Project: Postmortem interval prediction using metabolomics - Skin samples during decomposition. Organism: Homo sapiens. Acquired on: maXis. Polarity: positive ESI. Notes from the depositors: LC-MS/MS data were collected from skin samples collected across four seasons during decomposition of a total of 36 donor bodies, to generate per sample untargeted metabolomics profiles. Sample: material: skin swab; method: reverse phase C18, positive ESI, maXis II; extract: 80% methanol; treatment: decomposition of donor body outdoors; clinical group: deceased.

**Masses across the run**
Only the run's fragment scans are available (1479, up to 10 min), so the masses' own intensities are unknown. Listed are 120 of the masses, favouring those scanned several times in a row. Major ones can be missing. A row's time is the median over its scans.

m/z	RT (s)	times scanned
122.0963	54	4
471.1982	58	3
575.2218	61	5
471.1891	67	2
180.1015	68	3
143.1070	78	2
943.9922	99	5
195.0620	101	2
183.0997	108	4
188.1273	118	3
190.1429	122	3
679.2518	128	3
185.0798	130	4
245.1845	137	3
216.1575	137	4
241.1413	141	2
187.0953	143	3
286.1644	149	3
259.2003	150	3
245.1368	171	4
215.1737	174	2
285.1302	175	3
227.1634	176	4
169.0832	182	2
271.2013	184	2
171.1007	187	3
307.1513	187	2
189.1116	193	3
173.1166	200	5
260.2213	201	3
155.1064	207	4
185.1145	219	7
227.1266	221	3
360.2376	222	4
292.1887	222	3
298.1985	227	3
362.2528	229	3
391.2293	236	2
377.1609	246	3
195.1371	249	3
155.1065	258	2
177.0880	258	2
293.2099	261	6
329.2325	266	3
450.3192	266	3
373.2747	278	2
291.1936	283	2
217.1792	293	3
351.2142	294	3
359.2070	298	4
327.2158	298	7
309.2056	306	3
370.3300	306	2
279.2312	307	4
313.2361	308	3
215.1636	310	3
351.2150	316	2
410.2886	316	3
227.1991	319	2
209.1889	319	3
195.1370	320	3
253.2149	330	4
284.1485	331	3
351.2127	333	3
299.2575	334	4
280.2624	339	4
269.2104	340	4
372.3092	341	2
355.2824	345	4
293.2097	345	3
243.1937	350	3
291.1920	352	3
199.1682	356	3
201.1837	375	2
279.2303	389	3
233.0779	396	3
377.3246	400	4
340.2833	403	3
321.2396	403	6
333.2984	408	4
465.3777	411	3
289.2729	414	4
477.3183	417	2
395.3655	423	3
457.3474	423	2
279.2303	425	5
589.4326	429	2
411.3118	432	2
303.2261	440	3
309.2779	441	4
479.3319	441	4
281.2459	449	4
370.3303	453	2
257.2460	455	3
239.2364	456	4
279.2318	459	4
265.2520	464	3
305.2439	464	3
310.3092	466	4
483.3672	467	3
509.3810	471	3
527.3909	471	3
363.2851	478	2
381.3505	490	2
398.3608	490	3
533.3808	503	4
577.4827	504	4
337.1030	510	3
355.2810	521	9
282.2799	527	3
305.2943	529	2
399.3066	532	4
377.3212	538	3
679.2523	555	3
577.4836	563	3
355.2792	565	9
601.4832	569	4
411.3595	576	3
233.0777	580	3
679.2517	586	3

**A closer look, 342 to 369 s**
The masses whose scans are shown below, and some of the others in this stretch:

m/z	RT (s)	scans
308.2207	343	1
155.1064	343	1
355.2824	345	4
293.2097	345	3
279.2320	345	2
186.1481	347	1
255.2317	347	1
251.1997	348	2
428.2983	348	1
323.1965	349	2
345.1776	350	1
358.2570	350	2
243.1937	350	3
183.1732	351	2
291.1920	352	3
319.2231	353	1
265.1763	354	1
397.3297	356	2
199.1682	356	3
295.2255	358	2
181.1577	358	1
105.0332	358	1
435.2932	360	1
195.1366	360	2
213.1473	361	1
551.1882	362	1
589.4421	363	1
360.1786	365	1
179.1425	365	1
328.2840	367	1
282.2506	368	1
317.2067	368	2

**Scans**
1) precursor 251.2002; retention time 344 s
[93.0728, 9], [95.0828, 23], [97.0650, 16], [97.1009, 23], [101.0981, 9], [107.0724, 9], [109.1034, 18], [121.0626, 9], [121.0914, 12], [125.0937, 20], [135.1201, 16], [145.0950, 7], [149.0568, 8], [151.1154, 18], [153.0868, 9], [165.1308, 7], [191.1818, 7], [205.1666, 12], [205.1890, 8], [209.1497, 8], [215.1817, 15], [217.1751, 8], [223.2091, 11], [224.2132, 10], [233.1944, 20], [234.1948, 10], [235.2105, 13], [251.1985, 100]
Ion formula probably C16H27O2+. This scan alone may not settle the call.

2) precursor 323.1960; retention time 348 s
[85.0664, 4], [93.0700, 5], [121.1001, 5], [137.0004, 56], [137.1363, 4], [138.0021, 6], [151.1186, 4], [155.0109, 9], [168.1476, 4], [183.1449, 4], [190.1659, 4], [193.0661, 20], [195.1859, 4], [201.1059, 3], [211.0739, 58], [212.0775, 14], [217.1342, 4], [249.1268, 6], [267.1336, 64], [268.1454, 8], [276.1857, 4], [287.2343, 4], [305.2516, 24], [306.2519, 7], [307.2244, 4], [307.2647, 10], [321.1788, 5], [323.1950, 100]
Ion formula probably C15H32O5P+. (p = 0.66).
Assigned peaks:
m/z 85.0664 C5H9O+
m/z 93.0700 C7H9+
m/z 121.1001 C9H13+
m/z 137.0004 C3H6O4P+
m/z 155.0109 C3H8O5P+
m/z 211.0739 C7H16O5P+
m/z 249.1268 C11H22O4P+
m/z 267.1336 C11H24O5P+
m/z 323.1950 C15H32O5P+ (precursor)
Ranked candidates for C15H31O5P [M+H]+:
butyl 3-dibutoxyphosphorylpropanoate, CCCCOC(=O)CCP(=O)(OCCCC)OCCCC 0.42
butyl 2-dibutoxyphosphorylpropanoate, CCCCOC(=O)C(C)P(=O)(OCCCC)OCCCC 0.07
none of these 0.51

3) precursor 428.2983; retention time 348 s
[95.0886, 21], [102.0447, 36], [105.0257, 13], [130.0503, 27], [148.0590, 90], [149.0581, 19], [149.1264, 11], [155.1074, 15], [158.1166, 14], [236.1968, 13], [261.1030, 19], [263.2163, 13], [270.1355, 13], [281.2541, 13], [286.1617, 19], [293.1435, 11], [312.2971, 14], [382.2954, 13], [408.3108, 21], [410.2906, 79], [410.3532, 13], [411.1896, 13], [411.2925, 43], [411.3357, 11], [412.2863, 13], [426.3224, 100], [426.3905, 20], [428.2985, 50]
Ion formula probably C23H42NO6+.

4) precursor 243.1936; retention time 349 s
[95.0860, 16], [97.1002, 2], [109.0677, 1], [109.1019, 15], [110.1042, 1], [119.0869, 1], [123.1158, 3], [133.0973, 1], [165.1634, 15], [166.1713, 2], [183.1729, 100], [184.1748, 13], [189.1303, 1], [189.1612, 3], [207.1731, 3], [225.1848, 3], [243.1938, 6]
Ion formula C14H27O3+; adduct and structure open. (p = 1.00).
Assigned peaks:
m/z 95.0860 C7H11+
m/z 109.1019 C8H13+
m/z 165.1634 C12H21+
m/z 183.1729 C12H23O+
m/z 243.1938 C14H27O3+ (precursor)

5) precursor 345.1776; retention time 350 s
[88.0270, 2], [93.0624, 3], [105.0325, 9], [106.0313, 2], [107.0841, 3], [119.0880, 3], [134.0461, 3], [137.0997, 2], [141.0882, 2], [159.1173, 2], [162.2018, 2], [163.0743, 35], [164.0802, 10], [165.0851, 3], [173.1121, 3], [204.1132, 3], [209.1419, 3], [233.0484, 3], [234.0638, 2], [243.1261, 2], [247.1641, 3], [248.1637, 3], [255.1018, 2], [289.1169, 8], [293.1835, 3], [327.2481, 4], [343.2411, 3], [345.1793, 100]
Ion formula probably C19H25N2O4+. This scan alone may not settle the call. (p = 0.77).
Assigned peaks:
m/z 105.0325 C7H5O+
m/z 107.0841 C8H11+
m/z 134.0461 C4H8NO4+
m/z 159.1173 C12H15+
m/z 163.0743 C10H11O2+
m/z 248.1637 C15H22NO2+
m/z 255.1018 C16H15O3+
m/z 289.1169 C15H17N2O4+
m/z 345.1793 C19H25N2O4+ (precursor)

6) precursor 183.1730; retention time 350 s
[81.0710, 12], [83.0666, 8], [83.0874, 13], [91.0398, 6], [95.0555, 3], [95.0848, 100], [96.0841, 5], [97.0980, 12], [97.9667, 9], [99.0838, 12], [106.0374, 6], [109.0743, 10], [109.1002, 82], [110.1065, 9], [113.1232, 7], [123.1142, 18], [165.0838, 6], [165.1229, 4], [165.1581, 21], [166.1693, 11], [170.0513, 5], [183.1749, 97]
Tentatively Dodecanoic acid, CCCCCCCCCCCC(=O)O or a related isomer (C12H24O2, [M+H-H2O]+). This scan alone may not settle the call. (p = 0.58).
Assigned peaks:
m/z 81.0710 C6H9+
m/z 95.0848 C7H11+
m/z 109.1002 C8H13+
m/z 183.1749 C12H23O+ (precursor)

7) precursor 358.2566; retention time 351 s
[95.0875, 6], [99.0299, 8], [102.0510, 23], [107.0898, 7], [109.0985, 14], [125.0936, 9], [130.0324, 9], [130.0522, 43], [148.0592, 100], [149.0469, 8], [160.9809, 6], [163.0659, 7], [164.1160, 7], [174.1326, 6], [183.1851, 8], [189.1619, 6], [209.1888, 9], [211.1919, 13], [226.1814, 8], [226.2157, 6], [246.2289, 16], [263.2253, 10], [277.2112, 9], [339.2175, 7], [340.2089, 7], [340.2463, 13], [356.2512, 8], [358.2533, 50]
Tentatively 2-(tetradecanoylamino)pentanedioic acid, CCCCCCCCCCCCCC(=O)NC(CCC(=O)O)C(=O)O or a related isomer (C19H35NO5, [M+H]+). (p = 0.57). Likely class: Carboxylic acids and derivatives.
Assigned peaks:
m/z 148.0592 C5H10NO4+
m/z 189.1619 C14H21+
m/z 209.1888 C14H25O+
m/z 226.1814 C13H24NO2+
m/z 226.2157 C14H28NO+
m/z 340.2463 C19H34NO4+
Ranked candidates for C19H35NO5 [M+H]+:
2-(tetradecanoylamino)pentanedioic acid, CCCCCCCCCCCCCC(=O)NC(CCC(=O)O)C(=O)O 0.43
4-amino-5-oxo-5-tetradecanoyloxypentanoic acid, CCCCCCCCCCCCCC(=O)OC(=O)C(N)CCC(=O)O 0.04
none of these 0.53

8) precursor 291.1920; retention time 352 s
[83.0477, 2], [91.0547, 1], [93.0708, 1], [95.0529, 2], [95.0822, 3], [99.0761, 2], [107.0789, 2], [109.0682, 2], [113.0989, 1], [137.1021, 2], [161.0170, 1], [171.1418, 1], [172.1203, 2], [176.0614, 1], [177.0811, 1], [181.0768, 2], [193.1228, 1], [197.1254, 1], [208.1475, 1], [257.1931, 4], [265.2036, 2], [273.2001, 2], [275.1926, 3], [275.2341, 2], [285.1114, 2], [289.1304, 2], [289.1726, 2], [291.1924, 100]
Ion formula probably C18H27O3+. This scan alone may not settle the call.

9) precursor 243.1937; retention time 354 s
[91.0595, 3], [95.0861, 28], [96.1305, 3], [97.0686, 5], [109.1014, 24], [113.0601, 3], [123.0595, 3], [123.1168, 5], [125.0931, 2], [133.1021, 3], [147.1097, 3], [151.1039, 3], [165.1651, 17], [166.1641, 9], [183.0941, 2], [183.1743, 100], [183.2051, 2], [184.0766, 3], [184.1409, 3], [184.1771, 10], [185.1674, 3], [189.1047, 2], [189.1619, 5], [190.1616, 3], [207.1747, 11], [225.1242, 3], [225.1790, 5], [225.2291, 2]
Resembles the [M+H]+ spectrum of FA 12:1;O (m/z 215.1642); the precursor differs by +C2H4. That gives C14H26O3 ([M+H]+). The formula is firmer than the structure.
Assigned peaks:
m/z 95.0861 C7H11+
m/z 109.1014 C8H13+
m/z 113.0601 C6H9O2+
m/z 123.1168 C9H15+
m/z 133.1021 C10H13+
m/z 165.1651 C12H21+
m/z 183.1743 C12H23O+
m/z 189.1619 C14H21+
m/z 207.1747 C14H23O+

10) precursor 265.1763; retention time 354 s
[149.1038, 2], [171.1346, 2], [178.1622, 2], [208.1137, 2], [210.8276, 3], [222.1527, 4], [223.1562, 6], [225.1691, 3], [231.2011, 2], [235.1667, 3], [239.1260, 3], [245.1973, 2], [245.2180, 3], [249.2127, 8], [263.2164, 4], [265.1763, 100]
Appears at about the same time as scan 9, and the two masses fit one molecule, C14H26O3, as [M+H]+ there and [M+Na]+ here. The ion is then C14H26NaO3+.

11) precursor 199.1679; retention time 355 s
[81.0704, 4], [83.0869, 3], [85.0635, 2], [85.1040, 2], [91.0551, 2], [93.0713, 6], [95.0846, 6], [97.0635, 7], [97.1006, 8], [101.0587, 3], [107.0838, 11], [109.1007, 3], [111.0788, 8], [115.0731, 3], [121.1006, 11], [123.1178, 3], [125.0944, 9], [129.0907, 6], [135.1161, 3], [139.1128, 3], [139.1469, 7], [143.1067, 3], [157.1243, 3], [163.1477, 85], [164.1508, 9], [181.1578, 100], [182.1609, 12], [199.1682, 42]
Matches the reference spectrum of gamma-Dodecalactone. Formula C12H22O2, ion [M+H]+, structure CCCCCCCCC1CCC(=O)O1. A positional isomer or stereoisomer could give the same spectrum. Belongs to Lactones.
Assigned peaks:
m/z 83.0869 C6H11+
m/z 95.0846 C7H11+
m/z 97.1006 C7H13+
m/z 101.0587 C5H9O2+
m/z 107.0838 C8H11+
m/z 109.1007 C8H13+
m/z 111.0788 C7H11O+
m/z 121.1006 C9H13+
m/z 123.1178 C9H15+
m/z 125.0944 C8H13O+
m/z 129.0907 C7H13O2+
m/z 135.1161 C10H15+
m/z 139.1128 C9H15O+
m/z 143.1067 C8H15O2+
m/z 163.1477 C12H19+
m/z 181.1578 C12H21O+
m/z 199.1682 C12H23O2+ (precursor)

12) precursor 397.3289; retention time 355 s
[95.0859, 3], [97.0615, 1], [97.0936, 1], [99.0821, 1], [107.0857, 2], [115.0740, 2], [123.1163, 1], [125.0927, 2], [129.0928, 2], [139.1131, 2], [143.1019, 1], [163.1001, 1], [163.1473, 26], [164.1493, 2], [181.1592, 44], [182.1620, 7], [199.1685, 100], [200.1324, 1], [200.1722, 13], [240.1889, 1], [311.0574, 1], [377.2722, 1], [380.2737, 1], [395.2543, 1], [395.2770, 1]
Appears at about the same time as scan 11, and together they fit one molecule, C12H22O2, as [M+H]+ there and [2M+H]+ here. That would make the ion C24H45O4+.
Assigned peaks:
m/z 163.1473 C12H19+
m/z 181.1592 C12H21O+
m/z 199.1685 C12H23O2+

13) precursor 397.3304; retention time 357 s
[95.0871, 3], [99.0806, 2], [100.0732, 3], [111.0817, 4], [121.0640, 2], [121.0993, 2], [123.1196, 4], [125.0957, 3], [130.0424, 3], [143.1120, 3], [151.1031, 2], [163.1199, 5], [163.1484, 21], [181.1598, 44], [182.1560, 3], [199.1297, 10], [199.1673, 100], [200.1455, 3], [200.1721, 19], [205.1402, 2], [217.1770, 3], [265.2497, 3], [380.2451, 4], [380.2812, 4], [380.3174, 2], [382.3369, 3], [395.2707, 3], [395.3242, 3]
Elutes with scan 11, and together they fit one molecule, C12H22O2, as [M+H]+ there and [2M+H]+ here. The ion is then C24H45O4+.
Assigned peaks:
m/z 163.1484 C12H19+
m/z 181.1598 C12H21O+
m/z 199.1673 C12H23O2+

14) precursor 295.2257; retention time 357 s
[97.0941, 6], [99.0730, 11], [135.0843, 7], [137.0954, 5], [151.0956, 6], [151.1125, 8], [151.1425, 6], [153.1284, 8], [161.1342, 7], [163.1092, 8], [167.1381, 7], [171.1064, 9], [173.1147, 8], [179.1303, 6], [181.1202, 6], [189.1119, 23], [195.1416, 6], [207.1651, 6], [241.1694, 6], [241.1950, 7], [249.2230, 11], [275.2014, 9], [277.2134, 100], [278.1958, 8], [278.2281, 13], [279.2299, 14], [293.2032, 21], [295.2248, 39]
Ion formula C18H31O3+; adduct and structure open. (p = 0.99).
Assigned peaks:
m/z 137.0954 C9H13O+
m/z 151.1125 C10H15O+
m/z 153.1284 C10H17O+
m/z 161.1342 C12H17+
m/z 241.1950 C18H25+
m/z 249.2230 C17H29O+
m/z 277.2134 C18H29O2+
m/z 295.2248 C18H31O3+ (precursor)

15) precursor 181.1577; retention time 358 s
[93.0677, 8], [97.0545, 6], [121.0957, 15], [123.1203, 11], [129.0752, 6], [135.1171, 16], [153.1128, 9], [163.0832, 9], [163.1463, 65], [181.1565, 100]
Appears at about the same time as scan 11, and the two masses fit one molecule, C12H22O2, as [M+H]+ there and [M+H-H2O]+ here. Without that clue: Neutral losses: C2H6O to 135.1171.

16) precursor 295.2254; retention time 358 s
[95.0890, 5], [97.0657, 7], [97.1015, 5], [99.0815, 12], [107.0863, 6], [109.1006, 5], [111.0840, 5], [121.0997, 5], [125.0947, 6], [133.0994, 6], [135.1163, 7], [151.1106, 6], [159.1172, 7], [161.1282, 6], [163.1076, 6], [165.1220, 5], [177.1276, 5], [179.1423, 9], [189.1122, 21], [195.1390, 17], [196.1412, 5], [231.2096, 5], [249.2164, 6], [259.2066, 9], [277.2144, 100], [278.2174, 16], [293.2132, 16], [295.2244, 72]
Ion formula C18H31O3+; adduct and structure open. (p = 1.00).
Assigned peaks:
m/z 97.0657 C6H9O+
m/z 97.1015 C7H13+
m/z 99.0815 C6H11O+
m/z 107.0863 C8H11+
m/z 109.1006 C8H13+
m/z 121.0997 C9H13+
m/z 125.0947 C8H13O+
m/z 135.1163 C10H15+
m/z 151.1106 C10H15O+
m/z 159.1172 C12H15+
m/z 177.1276 C12H17O+
m/z 179.1423 C12H19O+
m/z 195.1390 C12H19O2+
m/z 231.2096 C17H27+
m/z 259.2066 C18H27O+
m/z 277.2144 C18H29O2+
m/z 295.2244 C18H31O3+ (precursor)

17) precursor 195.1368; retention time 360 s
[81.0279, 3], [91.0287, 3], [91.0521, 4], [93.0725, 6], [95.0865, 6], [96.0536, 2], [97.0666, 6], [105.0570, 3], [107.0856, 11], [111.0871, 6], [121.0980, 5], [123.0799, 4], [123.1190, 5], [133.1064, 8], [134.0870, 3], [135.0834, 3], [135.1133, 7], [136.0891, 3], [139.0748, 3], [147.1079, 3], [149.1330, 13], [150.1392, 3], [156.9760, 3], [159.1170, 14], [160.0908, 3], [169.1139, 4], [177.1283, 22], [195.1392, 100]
Ion formula C12H19O2+; adduct and structure open. (p = 1.00).
Assigned peaks:
m/z 95.0865 C7H11+
m/z 97.0666 C6H9O+
m/z 107.0856 C8H11+
m/z 123.0799 C8H11O+
m/z 139.0748 C8H11O2+
m/z 149.1330 C11H17+
m/z 159.1170 C12H15+
m/z 177.1283 C12H17O+
m/z 195.1392 C12H19O2+ (precursor)
Ranked candidates for C12H18O2 [M+H]+:
3-methyl-3a-propyl-3,4,5,7a-tetrahydro-1-benzofuran-2-one, CCCC12CCC=CC1OC(=O)C2C 0.07
5,9-dimethyl-1-oxaspiro[5.5]undec-9-en-2-one, CC1=CCC2(CC1)OC(=O)CCC2C 0.07
CCC=CCC1CCC2OC(=O)CC12 0.05
none of these 0.81

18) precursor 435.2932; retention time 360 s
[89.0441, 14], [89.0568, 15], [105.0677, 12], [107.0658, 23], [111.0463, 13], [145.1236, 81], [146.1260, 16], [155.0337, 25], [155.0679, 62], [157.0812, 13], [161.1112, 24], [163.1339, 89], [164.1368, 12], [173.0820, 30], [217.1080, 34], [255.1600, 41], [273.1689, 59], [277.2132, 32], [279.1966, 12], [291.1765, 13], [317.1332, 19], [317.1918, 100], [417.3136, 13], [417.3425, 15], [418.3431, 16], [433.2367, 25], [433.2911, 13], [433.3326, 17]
Ion formula C22H43O8+; adduct and structure open. This scan alone may not settle the call. Much of the strong signal is not assigned to this ion.

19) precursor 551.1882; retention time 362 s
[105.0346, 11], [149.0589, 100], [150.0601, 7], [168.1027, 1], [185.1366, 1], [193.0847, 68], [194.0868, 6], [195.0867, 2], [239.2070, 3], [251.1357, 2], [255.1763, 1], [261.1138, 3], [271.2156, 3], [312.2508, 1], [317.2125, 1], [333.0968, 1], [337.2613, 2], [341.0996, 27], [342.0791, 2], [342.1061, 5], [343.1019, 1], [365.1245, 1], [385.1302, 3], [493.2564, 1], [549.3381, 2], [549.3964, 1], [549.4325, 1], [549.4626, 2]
Likely formula C30H30O10 ([M+H]+, ion C30H31O10+). (p = 0.96). Likely class: Benzene and substituted derivatives.
Assigned peaks:
m/z 105.0346 C7H5O+
m/z 149.0589 C9H9O2+
m/z 193.0847 C11H13O3+
m/z 341.0996 C19H17O6+
Ranked candidates for C30H30O10 [M+H]+:
O=C(OCCOCCOC(=O)c1ccccc1C(=O)OCCOCCOC(=O)c1ccccc1)c1ccccc1 (in silico) 0.22
none of these 0.78

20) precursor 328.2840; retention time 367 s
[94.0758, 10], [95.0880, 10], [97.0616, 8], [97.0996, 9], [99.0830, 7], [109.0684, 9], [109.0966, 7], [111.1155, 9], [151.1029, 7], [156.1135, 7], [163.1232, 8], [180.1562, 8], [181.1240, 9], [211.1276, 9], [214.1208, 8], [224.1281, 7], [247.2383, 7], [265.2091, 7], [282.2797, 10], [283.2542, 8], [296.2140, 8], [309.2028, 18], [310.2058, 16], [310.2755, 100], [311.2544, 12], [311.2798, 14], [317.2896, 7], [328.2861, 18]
Ion formula C19H38NO3+; adduct and structure open. (p = 0.97).
Assigned peaks:
m/z 97.0996 C7H13+
m/z 111.1155 C8H15+
m/z 282.2797 C18H36NO+
m/z 310.2755 C19H36NO2+
m/z 328.2861 C19H38NO3+ (precursor)

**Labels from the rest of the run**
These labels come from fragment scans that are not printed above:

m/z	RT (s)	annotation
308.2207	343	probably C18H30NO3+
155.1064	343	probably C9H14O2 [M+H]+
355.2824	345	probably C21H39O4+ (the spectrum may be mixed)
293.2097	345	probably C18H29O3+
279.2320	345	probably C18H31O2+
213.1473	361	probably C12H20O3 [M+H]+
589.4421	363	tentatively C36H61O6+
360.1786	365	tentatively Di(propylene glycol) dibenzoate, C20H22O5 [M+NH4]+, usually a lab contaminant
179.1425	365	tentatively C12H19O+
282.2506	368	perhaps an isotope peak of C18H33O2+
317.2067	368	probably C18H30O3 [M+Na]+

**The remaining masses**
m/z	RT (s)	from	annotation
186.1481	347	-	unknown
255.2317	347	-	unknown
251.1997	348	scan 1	tentatively C16H27O2+
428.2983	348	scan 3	tentatively C23H42NO6+
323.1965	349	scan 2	tentatively C15H32O5P+
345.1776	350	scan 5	tentatively C19H25N2O4+
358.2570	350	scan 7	tentatively 2-(tetradecanoylamino)pentanedioic acid or an isomer, C19H35NO5 [M+H]+
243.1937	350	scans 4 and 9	probably C14H26O3 [M+H]+
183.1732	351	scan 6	tentatively Dodecanoic acid or an isomer, C12H24O2 [M+H-H2O]+
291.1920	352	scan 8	tentatively C18H27O3+
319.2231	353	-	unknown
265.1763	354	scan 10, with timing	probably [M+Na]+ of the molecule that gives 243.1937 (C14H26O3)
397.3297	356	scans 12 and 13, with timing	probably [2M+H]+ of the molecule that gives 199.1682 (putatively gamma-Dodecalactone)
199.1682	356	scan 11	putatively gamma-Dodecalactone, C12H22O2 [M+H]+
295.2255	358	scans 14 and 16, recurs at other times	C18H31O3+ (perhaps background, or a peak's tail)
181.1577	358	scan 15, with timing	probably [M+H-H2O]+ of the molecule that gives 199.1682 (putatively gamma-Dodecalactone)
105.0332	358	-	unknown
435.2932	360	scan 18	probably C22H43O8+ (the spectrum may be mixed)
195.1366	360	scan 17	C12H19O2+
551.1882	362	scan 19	probably C30H30O10 [M+H]+
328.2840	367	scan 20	C19H38NO3+

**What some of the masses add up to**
- At 350 s, 2 masses probably come from one molecule, C14H26O3: 243.1937 [M+H]+ and 265.1763 [M+Na]+.
- At 356 s, 3 masses probably come from one molecule, putatively gamma-Dodecalactone (C12H22O2): 199.1682 [M+H]+, 181.1577 [M+H-H2O]+ and 397.3297 [2M+H]+.